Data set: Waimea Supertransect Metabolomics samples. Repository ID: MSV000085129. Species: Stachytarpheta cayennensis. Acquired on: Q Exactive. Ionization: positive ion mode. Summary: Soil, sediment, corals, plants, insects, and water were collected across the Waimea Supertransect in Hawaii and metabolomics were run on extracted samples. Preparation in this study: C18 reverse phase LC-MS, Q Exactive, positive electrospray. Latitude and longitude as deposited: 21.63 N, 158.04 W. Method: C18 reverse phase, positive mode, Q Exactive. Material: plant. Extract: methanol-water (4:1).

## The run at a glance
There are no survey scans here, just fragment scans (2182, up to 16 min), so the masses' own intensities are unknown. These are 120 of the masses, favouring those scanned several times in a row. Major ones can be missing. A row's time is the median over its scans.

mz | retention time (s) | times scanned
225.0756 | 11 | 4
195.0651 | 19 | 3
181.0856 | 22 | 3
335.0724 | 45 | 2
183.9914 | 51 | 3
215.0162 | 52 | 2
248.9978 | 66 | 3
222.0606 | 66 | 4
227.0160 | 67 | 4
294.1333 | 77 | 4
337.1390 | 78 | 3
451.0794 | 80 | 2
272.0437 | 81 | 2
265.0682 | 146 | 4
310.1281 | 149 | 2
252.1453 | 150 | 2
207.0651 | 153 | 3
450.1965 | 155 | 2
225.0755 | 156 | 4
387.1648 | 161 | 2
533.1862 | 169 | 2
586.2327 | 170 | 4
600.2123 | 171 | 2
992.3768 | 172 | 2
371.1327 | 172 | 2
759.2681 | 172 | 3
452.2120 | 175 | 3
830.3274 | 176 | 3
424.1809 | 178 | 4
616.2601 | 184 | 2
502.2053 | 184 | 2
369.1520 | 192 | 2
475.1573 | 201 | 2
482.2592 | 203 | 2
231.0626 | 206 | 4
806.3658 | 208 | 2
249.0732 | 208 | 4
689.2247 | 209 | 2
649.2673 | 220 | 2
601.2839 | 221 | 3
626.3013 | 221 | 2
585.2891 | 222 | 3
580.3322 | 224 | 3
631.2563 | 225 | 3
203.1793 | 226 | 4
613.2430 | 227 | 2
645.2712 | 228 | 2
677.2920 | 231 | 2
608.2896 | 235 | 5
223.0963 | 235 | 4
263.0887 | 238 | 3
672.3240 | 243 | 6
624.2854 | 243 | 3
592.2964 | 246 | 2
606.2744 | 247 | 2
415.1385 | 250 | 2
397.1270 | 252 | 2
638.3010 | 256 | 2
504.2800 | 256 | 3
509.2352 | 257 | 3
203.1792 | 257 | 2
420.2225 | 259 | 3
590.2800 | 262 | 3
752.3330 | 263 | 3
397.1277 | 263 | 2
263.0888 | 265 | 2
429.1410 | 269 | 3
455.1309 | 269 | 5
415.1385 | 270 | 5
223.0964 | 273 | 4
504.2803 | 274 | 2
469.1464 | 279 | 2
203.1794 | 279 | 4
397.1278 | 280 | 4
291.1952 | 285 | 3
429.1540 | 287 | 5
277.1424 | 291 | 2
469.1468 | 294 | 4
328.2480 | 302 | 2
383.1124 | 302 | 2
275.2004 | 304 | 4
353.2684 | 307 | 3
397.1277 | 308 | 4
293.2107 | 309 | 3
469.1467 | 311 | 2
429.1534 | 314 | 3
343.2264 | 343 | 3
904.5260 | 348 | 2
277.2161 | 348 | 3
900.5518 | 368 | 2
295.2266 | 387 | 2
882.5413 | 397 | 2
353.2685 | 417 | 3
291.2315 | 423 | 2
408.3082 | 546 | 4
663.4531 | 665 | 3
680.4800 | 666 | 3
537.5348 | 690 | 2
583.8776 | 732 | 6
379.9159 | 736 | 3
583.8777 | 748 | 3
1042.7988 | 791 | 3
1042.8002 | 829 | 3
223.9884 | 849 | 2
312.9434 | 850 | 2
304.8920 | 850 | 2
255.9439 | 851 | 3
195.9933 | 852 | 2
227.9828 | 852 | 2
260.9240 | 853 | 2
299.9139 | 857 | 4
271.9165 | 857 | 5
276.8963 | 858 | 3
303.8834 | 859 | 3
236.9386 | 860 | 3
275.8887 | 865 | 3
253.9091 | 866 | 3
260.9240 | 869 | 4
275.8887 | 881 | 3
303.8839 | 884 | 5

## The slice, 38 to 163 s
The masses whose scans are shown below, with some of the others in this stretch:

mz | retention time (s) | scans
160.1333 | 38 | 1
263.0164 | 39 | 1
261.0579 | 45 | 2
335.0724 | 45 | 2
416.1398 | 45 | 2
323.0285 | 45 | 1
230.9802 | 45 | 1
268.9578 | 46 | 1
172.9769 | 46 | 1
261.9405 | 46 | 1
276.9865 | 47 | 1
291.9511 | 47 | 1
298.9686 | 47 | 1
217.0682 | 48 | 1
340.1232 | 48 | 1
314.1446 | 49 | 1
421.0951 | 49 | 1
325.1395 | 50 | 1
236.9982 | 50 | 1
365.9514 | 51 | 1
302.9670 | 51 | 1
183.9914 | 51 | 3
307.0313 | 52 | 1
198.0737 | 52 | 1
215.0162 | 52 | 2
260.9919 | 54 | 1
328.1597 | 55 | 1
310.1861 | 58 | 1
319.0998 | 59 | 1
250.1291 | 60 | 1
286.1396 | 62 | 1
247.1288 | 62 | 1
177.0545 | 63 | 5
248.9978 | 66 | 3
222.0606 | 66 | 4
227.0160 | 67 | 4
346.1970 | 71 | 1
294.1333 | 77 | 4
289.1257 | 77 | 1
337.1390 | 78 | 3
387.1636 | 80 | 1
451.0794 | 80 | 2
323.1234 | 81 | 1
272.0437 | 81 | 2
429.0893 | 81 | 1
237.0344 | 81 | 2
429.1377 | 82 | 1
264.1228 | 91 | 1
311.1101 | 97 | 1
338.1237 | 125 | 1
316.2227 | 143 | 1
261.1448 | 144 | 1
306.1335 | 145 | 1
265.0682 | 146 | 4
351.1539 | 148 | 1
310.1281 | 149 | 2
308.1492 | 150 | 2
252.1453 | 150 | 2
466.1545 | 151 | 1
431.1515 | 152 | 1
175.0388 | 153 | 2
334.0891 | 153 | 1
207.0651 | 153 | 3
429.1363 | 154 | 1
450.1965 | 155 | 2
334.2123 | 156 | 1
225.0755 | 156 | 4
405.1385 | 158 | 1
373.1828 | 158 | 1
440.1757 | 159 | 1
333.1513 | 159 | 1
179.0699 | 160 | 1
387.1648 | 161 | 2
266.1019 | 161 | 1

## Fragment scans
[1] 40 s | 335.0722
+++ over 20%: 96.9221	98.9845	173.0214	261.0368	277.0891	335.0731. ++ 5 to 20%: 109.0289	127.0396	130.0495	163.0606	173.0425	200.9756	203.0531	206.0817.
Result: Ion C9H20O11P+, likely [M+H]+ of C9H19O11P; structure open. This scan alone may not settle the call. (p = 0.75).
Annotated peaks: 335.0731 = C9H20O11P+ precursor; 261.0368 = C6H14O9P+ (loss of C3H6O2); 173.0214 = C3H10O6P+ (loss of C6H10O5); 163.0606 = C6H11O5+ (loss of C3H9O6P); 127.0396 = C6H7O3+; 109.0289 = C6H5O2+; 98.9845 = H4O4P+
Structure candidates for C9H19O11P [M+H]+, most likely first: Glycerylphosphoinositol, O=P(O)(OCC(O)CO)OC1C(O)C(O)C(O)C(O)C1O, p=0.28; O=P(O)(OCC(O)CO)OC1OC(CO)C(O)C(O)C1O, p=0.03; none of these, p=0.69

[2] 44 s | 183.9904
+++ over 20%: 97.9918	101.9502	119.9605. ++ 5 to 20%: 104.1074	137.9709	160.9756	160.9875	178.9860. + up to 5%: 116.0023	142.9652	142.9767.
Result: Likely inorganic or metal-containing ion. (p = 0.80)

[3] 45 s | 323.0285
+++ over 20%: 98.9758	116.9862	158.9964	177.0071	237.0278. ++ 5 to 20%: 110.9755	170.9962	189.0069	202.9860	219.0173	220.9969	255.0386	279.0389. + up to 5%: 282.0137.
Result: Probably not a sample metabolite as such: calcium adduct ion, CaC9H15O10+. (p = 0.56)

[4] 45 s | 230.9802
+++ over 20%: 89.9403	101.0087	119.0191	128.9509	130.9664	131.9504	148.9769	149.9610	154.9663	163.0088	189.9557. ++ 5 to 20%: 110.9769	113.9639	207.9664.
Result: Likely inorganic or metal-containing ion. (p = 0.80)

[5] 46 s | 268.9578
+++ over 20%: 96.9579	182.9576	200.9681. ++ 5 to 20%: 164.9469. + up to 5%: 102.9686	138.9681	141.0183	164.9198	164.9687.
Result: Likely inorganic or metal-containing ion. (p = 0.65)

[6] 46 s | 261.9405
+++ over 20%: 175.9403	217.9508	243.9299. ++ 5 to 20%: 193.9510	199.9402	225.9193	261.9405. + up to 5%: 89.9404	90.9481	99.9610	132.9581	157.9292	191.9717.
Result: Likely inorganic or metal-containing ion. (p = 0.80)

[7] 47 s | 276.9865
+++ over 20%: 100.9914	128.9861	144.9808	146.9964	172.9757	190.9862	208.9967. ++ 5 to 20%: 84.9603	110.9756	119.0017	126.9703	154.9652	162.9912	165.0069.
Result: Probably not a sample metabolite as such: calcium adduct ion, CaC7H9O9+. (p = 0.84)

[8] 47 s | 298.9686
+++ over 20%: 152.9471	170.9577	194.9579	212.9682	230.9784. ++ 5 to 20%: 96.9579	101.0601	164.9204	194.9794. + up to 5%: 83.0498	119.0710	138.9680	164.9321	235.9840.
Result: Likely inorganic or metal-containing ion. (p = 0.80)

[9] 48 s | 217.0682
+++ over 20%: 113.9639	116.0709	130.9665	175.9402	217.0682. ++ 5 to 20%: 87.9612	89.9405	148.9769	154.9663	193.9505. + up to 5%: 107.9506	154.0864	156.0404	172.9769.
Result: Tentative composition C7H14NaO6+. This scan alone may not settle the call. Much of the strong signal is not assigned to this ion.

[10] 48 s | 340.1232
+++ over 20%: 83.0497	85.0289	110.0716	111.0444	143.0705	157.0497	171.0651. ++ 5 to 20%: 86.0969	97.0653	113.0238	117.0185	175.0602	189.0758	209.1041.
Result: Ion C12H22NO10+, likely [M+NH4]+ of C12H18O10; structure open. (p = 0.73).
Annotated peaks: 209.1041 = C11H15NO3+•; 189.0758 = C8H13O5+ (loss of C4H9NO5); 175.0602 = C7H11O5+ (loss of C5H11NO5); 171.0651 = C8H11O4+ (loss of C4H11NO6); 157.0497 = C7H9O4+ (loss of C5H13NO6); 143.0705 = C7H11O3+ (loss of C5H11NO7); 117.0185 = C4H5O4+; 113.0238 = C5H5O3+; 111.0444 = C6H7O2+; 97.0653 = C6H9O+; 85.0289 = C4H5O2+; 83.0497 = C5H7O+
Structure candidates for C12H18O10 [M+NH4]+, most likely first: Lepidimoic acid, CC1OC(O)C(OC2OC(C(=O)O)=CC(O)C2O)C(O)C1O, p=0.17; CC(O)C(O)C(O)C(C=O)OC1OC(C(=O)O)=CC(O)C1O, p=0.03; none of these, p=0.80

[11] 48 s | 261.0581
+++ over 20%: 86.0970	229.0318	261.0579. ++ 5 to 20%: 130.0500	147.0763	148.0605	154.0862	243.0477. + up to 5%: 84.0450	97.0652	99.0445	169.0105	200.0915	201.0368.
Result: Neutral losses: H2O to 243.0477, CH4O to 229.0318. Small ions: 130.0500 C5H8NO3+, 97.0652 C6H9O+. Formula: undetermined. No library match.

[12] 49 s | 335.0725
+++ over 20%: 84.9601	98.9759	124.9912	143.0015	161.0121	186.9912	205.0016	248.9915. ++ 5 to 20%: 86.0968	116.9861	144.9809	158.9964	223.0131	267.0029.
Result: Probably not a sample metabolite as such: calcium adduct ion, CaC5H19N4O10+. (p = 0.55)

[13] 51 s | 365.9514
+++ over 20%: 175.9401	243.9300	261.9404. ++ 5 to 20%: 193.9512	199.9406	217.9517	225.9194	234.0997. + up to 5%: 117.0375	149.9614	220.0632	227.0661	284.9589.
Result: Likely inorganic or metal-containing ion. (p = 0.65)

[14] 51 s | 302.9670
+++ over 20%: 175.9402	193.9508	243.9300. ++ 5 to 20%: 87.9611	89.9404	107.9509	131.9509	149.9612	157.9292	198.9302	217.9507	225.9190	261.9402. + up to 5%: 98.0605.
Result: Likely inorganic or metal-containing ion. (p = 0.80)

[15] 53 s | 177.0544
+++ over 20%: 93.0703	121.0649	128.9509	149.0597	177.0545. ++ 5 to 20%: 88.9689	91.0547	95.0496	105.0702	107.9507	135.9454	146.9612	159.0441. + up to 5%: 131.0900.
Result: Tentative composition C10H9O3+. (p = 0.72).
Annotated peaks: 177.0545 = C10H9O3+ precursor; 159.0441 = C10H7O2+ (loss of H2O); 149.0597 = C9H9O2+ (loss of CO); 121.0649 = C8H9O+ (loss of C2O2); 105.0702 = C8H9+ (loss of C2O3); 95.0496 = C6H7O+ (loss of C4H2O2); 93.0703 = C7H9+ (loss of C3O3); 91.0547 = C7H7+ (loss of C3H2O3)

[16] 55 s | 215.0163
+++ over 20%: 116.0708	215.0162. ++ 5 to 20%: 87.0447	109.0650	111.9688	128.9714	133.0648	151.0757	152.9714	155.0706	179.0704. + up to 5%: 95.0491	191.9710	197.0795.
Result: Tentative composition C6H8NaO7+. This scan alone may not settle the call. Much of the strong signal is not assigned to this ion.

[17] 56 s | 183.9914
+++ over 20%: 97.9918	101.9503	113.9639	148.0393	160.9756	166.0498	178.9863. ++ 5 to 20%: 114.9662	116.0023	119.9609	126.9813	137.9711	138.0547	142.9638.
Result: Likely inorganic or metal-containing ion. This scan alone may not settle the call. (p = 0.76)

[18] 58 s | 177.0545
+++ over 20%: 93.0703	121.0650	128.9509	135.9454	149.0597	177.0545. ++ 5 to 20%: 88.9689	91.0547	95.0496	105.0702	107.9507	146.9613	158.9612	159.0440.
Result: Tentative composition C10H9O3+. (p = 0.72).
Annotated peaks: 177.0545 = C10H9O3+ precursor; 159.0440 = C10H7O2+ (loss of H2O); 149.0597 = C9H9O2+ (loss of CO); 121.0650 = C8H9O+ (loss of C2O2); 105.0702 = C8H9+ (loss of C2O3); 95.0496 = C6H7O+ (loss of C4H2O2); 93.0703 = C7H9+ (loss of C3O3); 91.0547 = C7H7+ (loss of C3H2O3)

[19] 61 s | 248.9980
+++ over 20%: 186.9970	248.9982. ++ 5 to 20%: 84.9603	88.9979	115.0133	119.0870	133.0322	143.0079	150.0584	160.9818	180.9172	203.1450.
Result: Likely inorganic or metal-containing ion. This scan alone may not settle the call. (p = 0.78)

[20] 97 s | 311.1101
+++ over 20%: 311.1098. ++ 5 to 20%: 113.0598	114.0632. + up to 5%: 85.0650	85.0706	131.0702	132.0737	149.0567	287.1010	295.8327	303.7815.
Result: Neutral losses: C6H10O5 to 149.0567. Small ions: 131.0702 C6H11O3+, 113.0598 C6H9O2+, 85.0650 C5H9O+. Formula: undetermined. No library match.

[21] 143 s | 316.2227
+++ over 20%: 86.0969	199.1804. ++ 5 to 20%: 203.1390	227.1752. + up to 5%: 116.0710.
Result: Ion C15H30N3O4+, likely [M+H]+ of C15H29N3O4; structure open. (p = 1.00). Class: Polypeptides.
Annotated peaks: 227.1752 = C12H23N2O2+ (loss of C3H7NO2); 203.1390 = C9H19N2O3+ (loss of C6H11NO); 199.1804 = C11H23N2O+ (loss of C4H7NO3); 116.0710 = C5H10NO2+; 86.0969 = C5H12N+
Structure candidates for C15H29N3O4 [M+H]+, most likely first: Ile-Ile-Ala, CCC(C)C(N)C(=O)NC(C(=O)NC(C)C(=O)O)C(C)CC, p=0.09; Leu-Leu-Ala, CC(C)CC(N)C(=O)NC(CC(C)C)C(=O)NC(C)C(=O)O, p=0.06; Ile-Leu-Ala, CCC(C)C(N)C(=O)NC(CC(C)C)C(=O)NC(C)C(=O)O, p=0.06; Leu-Ile-Ala, CCC(C)C(NC(=O)C(N)CC(C)C)C(=O)NC(C)C(=O)O, p=0.05; none of these, p=0.74

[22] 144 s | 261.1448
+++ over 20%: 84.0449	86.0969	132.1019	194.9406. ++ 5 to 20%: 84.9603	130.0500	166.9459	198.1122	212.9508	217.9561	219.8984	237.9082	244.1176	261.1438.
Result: Tentative: gamma-Glutamylleucine (C11H20N2O5, [M+H]+), C(=O)(O)C(N)CCC(=O)NC(CC(C)C)C(=O)O, or a close isomer. (Carboxylic acids and derivatives).
Annotated peaks: 261.1438 = C11H21N2O5+ precursor; 244.1176 = C11H18NO5+ (loss of NH3); 198.1122 = C10H16NO3+ (loss of CH5NO2); 132.1019 = C6H14NO2+ (loss of C5H7NO3); 130.0500 = C5H8NO3+ (loss of C6H13NO2); 86.0969 = C5H12N+ (loss of C6H9NO5); 84.0449 = C4H6NO+ (loss of C7H15NO4)

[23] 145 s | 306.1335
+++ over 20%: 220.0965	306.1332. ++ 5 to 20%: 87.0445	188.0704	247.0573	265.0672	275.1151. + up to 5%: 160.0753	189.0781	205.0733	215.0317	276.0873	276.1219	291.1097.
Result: Tentative composition C16H20NO5+. This ion alone may not settle the call. (p = 0.83).
Annotated peaks: 306.1332 = C16H20NO5+ precursor; 276.0873 = C14H14NO5+ (loss of C2H6); 275.1151 = C15H17NO4+•; 220.0965 = C12H14NO3+ (loss of C4H6O2); 188.0704 = C11H10NO2+ (loss of C5H10O3); 160.0753 = C10H10NO+ (loss of C6H10O4); 87.0445 = C4H7O2+

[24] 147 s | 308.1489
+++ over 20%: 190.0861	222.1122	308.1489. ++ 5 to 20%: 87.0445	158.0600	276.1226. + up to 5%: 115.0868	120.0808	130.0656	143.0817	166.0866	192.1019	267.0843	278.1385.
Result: Ion formula C16H22NO5+; adduct and structure open. (p = 0.99).
Annotated peaks: 308.1489 = C16H22NO5+ precursor; 278.1385 = C15H20NO4+ (loss of CH2O); 276.1226 = C15H18NO4+ (loss of CH4O); 222.1122 = C12H16NO3+ (loss of C4H6O2); 190.0861 = C11H12NO2+ (loss of C5H10O3); 166.0866 = C9H12NO2+ (loss of C7H10O3); 158.0600 = C10H8NO+ (loss of C6H14O4); 120.0808 = C8H10N+ (loss of C8H12O5); 87.0445 = C4H7O2+

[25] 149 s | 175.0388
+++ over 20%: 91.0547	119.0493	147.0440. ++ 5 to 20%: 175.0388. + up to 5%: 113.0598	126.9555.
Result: Ion formula C10H7O3+; adduct and structure open. (p = 1.00).
Annotated peaks: 175.0388 = C10H7O3+ precursor; 147.0440 = C9H7O2+ (loss of CO); 119.0493 = C8H7O+ (loss of C2O2); 91.0547 = C7H7+ (loss of C3O3)

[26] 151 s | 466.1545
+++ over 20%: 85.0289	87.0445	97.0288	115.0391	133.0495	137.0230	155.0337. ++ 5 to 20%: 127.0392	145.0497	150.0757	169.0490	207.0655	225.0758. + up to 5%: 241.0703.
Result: Ion C18H28NO13+, likely [M+NH4]+ of C18H24O13; structure open. (p = 0.99).
Annotated peaks: 241.0703 = C11H13O6+; 225.0758 = C11H13O5+; 207.0655 = C11H11O4+; 169.0490 = C8H9O4+; 155.0337 = C7H7O4+; 150.0757 = C5H12NO4+; 145.0497 = C6H9O4+; 137.0230 = C7H5O3+; 133.0495 = C5H9O4+; 127.0392 = C6H7O3+; 115.0391 = C5H7O3+; 97.0288 = C5H5O2+; 87.0445 = C4H7O2+; 85.0289 = C4H5O2+
Structure candidates for C18H24O13 [M+NH4]+, most likely first: O=C(OC1OC(COC2OCC(O)(CO)C2O)C(O)C(O)C1O)c1ccc(O)c(O)c1, p=0.13; O=C(O)c1ccc(O)c(OC2OC(COC3OCC(O)(CO)C3O)C(O)C(O)C2O)c1 (in silico), p=0.04; O=C(O)c1ccc(OC2OC(COC3OCC(O)(CO)C3O)C(O)C(O)C2O)c(O)c1 (in silico), p=0.04; none of these, p=0.79

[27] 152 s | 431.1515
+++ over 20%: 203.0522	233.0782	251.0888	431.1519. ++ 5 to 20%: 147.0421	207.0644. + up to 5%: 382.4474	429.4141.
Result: Ion C17H28NaO11+, likely [M+Na]+ of C17H28O11; structure open. (p = 0.98). Class: Prenol lipids.
Annotated peaks: 431.1519 = C17H28NaO11+ precursor; 251.0888 = C11H16NaO5+ (loss of C6H12O6); 233.0782 = C11H14NaO4+ (loss of C6H14O7); 207.0644 = C11H11O4+; 203.0522 = C6H12NaO6+; 147.0421 = C7H8NaO2+

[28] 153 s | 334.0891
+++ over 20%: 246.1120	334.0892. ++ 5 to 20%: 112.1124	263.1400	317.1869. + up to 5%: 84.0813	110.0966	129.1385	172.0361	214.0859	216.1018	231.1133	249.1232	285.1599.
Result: Tentative composition C14H17NNaO7+. This ion alone may not settle the call. (p = 0.50).
Annotated peaks: 334.0892 = C14H17NNaO7+ precursor; 216.1018 = C13H14NO2+ (loss of CH3NaO5); 214.0859 = C13H12NO2+; 172.0361 = C8H7NNaO2+ (loss of C6H10O5); 112.1124 = C7H14N+; 110.0966 = C7H12N+; 84.0813 = C5H10N+

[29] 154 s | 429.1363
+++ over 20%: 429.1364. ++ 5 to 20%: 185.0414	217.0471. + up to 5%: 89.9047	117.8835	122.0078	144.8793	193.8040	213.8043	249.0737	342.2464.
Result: Tentative composition C17H26NaO11+.

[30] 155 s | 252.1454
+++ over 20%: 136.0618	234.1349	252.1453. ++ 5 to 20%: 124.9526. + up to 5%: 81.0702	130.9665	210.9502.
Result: Ion C11H18N5O2+, likely [M+H]+ of C11H17N5O2; structure open. (p = 0.73). Class: Imidazopyrimidines.
Annotated peaks: 252.1453 = C11H18N5O2+ precursor; 234.1349 = C11H16N5O+ (loss of H2O); 136.0618 = C5H6N5+ (loss of C6H12O2)

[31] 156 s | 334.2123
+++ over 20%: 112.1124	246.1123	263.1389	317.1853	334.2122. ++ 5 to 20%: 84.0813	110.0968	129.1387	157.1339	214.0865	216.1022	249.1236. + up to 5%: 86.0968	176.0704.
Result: Ion C18H28N3O3+, likely [M+H]+ of C18H27N3O3; structure open. (p = 0.73).
Annotated peaks: 334.2122 = C18H28N3O3+ precursor; 317.1853 = C18H25N2O3+ (loss of NH3); 263.1389 = C14H19N2O3+ (loss of C4H9N); 249.1236 = C13H17N2O3+ (loss of C5H11N); 246.1123 = C14H16NO3+ (loss of C4H12N2); 216.1022 = C13H14NO2+ (loss of C5H14N2O); 176.0704 = C10H10NO2+ (loss of C8H18N2O); 157.1339 = C8H17N2O+ (loss of C10H11NO2); 129.1387 = C7H17N2+; 112.1124 = C7H14N+; 110.0968 = C7H12N+; 86.0968 = C5H12N+; 84.0813 = C5H10N+

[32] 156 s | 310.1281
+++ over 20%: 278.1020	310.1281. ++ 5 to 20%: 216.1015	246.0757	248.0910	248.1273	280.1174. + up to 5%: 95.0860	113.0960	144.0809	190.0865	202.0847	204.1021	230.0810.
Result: Ion formula C15H20NO6+; adduct and structure open. (p = 0.99).
Annotated peaks: 310.1281 = C15H20NO6+ precursor; 280.1174 = C14H18NO5+ (loss of CH2O); 278.1020 = C14H16NO5+ (loss of CH4O); 248.0910 = C13H14NO4+ (loss of C2H6O2); 246.0757 = C13H12NO4+; 230.0810 = C13H12NO3+; 216.1015 = C13H14NO2+ (loss of C2H6O4); 204.1021 = C12H14NO2+ (loss of C3H6O4); 190.0865 = C11H12NO2+ (loss of C4H8O4); 144.0809 = C10H10N+ (loss of C5H10O6); 113.0960 = C7H13O+ (loss of C8H7NO5); 95.0860 = C7H11+

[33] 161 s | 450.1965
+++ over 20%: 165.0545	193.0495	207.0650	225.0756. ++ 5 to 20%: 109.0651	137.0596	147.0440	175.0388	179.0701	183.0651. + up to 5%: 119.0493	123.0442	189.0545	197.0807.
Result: Ion C19H32NO11+, likely [M+NH4]+ of C19H28O11; structure open. (p = 0.94).
Annotated peaks: 225.0756 = C11H13O5+; 207.0650 = C11H11O4+; 197.0807 = C10H13O4+; 193.0495 = C10H9O4+; 183.0651 = C9H11O4+; 179.0701 = C10H11O3+; 175.0388 = C10H7O3+; 165.0545 = C9H9O3+; 147.0440 = C9H7O2+; 137.0596 = C8H9O2+; 123.0442 = C7H7O2+; 109.0651 = C7H9O+
Structure candidates for C19H28O11 [M+NH4]+, most likely first: CCOC1C=C(CO)C2C(OC3OC(CO)C(O)C(O)C3O)OC=C(C(=O)OC)C12, p=0.16; CCOC1C=C(C)C2C(OC3OC(CO)C(O)C(O)C3O)OC=C(C(=O)OC)C12O, p=0.11; CCOC1C2C(C(=O)OC)=COC(OC3OC(CO)C(O)C(O)C3O)C2C2(C)OC12 (in silico), p=0.06; CC=C1C(OC2OC(CO)C(O)C(O)C2O)OC=C(C(=O)OC)C1CC(=O)OCC, p=0.06; none of these, p=0.61

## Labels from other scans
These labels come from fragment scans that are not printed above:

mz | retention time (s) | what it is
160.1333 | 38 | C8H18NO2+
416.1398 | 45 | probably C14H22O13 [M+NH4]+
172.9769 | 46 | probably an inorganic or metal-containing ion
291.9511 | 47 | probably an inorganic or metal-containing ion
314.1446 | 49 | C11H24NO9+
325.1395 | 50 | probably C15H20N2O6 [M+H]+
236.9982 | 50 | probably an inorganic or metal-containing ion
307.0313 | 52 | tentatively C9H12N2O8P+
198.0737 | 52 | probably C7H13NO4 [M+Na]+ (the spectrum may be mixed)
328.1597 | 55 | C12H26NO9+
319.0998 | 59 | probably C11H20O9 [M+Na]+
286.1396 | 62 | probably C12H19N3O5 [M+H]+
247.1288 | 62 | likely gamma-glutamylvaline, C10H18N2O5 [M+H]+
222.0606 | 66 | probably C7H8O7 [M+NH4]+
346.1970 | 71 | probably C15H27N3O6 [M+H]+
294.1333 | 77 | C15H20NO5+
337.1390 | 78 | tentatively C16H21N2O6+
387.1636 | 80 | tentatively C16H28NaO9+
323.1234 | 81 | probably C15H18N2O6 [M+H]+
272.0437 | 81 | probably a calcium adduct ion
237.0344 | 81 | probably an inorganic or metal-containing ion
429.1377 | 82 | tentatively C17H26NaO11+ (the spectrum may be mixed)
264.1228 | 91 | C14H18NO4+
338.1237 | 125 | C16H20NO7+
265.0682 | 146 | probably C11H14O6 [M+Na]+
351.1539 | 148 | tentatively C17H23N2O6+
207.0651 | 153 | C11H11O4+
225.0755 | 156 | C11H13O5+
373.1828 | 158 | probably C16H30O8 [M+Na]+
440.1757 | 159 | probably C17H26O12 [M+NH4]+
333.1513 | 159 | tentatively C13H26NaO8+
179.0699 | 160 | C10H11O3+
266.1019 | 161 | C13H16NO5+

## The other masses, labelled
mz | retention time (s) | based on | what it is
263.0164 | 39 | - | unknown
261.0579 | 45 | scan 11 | unknown
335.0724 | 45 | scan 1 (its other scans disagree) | probably C9H19O11P [M+H]+
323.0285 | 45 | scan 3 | probably a calcium adduct ion
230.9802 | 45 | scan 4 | probably an inorganic or metal-containing ion
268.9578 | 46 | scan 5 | probably an inorganic or metal-containing ion
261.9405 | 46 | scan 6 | probably an inorganic or metal-containing ion
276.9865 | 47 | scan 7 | probably a calcium adduct ion
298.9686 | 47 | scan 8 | probably an inorganic or metal-containing ion
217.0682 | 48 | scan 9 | tentatively C7H14NaO6+ (the spectrum may be mixed)
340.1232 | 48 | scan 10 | probably C12H18O10 [M+NH4]+
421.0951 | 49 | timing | probably [M+Na]+ of the molecule that gives 416.1398 (C14H22O13)
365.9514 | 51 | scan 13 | probably an inorganic or metal-containing ion
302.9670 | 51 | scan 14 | probably an inorganic or metal-containing ion
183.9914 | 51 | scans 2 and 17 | probably an inorganic or metal-containing ion
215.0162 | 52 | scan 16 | tentatively C6H8NaO7+ (the spectrum may be mixed)
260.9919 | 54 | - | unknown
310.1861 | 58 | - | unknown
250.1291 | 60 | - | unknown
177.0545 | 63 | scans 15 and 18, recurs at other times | tentatively C10H9O3+ (perhaps background, or a peak's tail)
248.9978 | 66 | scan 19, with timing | probably [M+2Na-H]+ of the molecule that gives 222.0606 (C7H8O7)
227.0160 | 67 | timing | probably [M+Na]+ of the molecule that gives 222.0606 (C7H8O7)
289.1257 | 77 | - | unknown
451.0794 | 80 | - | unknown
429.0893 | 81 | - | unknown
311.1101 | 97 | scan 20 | unknown
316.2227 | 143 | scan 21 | probably C15H29N3O4 [M+H]+
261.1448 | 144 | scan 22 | tentatively gamma-Glutamylleucine or an isomer, C11H20N2O5 [M+H]+
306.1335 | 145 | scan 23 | tentatively C16H20NO5+
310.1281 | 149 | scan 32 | C15H20NO6+
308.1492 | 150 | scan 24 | C16H22NO5+
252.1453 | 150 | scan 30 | probably C11H17N5O2 [M+H]+
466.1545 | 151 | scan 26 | probably C18H24O13 [M+NH4]+
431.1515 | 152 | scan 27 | probably C17H28O11 [M+Na]+
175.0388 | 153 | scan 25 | C10H7O3+
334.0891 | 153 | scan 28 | tentatively C14H17NNaO7+
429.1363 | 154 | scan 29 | tentatively C17H26NaO11+
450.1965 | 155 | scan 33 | probably C19H28O11 [M+NH4]+
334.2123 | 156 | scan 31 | probably C18H27N3O3 [M+H]+
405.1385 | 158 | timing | probably [M+H-H2O]+ of the molecule that gives 440.1757 (C17H26O12)
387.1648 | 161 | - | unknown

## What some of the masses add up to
- At 45 s, 2 masses probably come from one molecule, C14H22O13: 416.1398 [M+NH4]+ and 421.0951 [M+Na]+.
- At 66 s, 3 masses probably come from one molecule, C7H8O7: 222.0606 [M+NH4]+, 227.0160 [M+Na]+ and 248.9978 [M+2Na-H]+.
- At 159 s, 2 masses probably come from one molecule, C17H26O12: 440.1757 [M+NH4]+ and 405.1385 [M+H-H2O]+.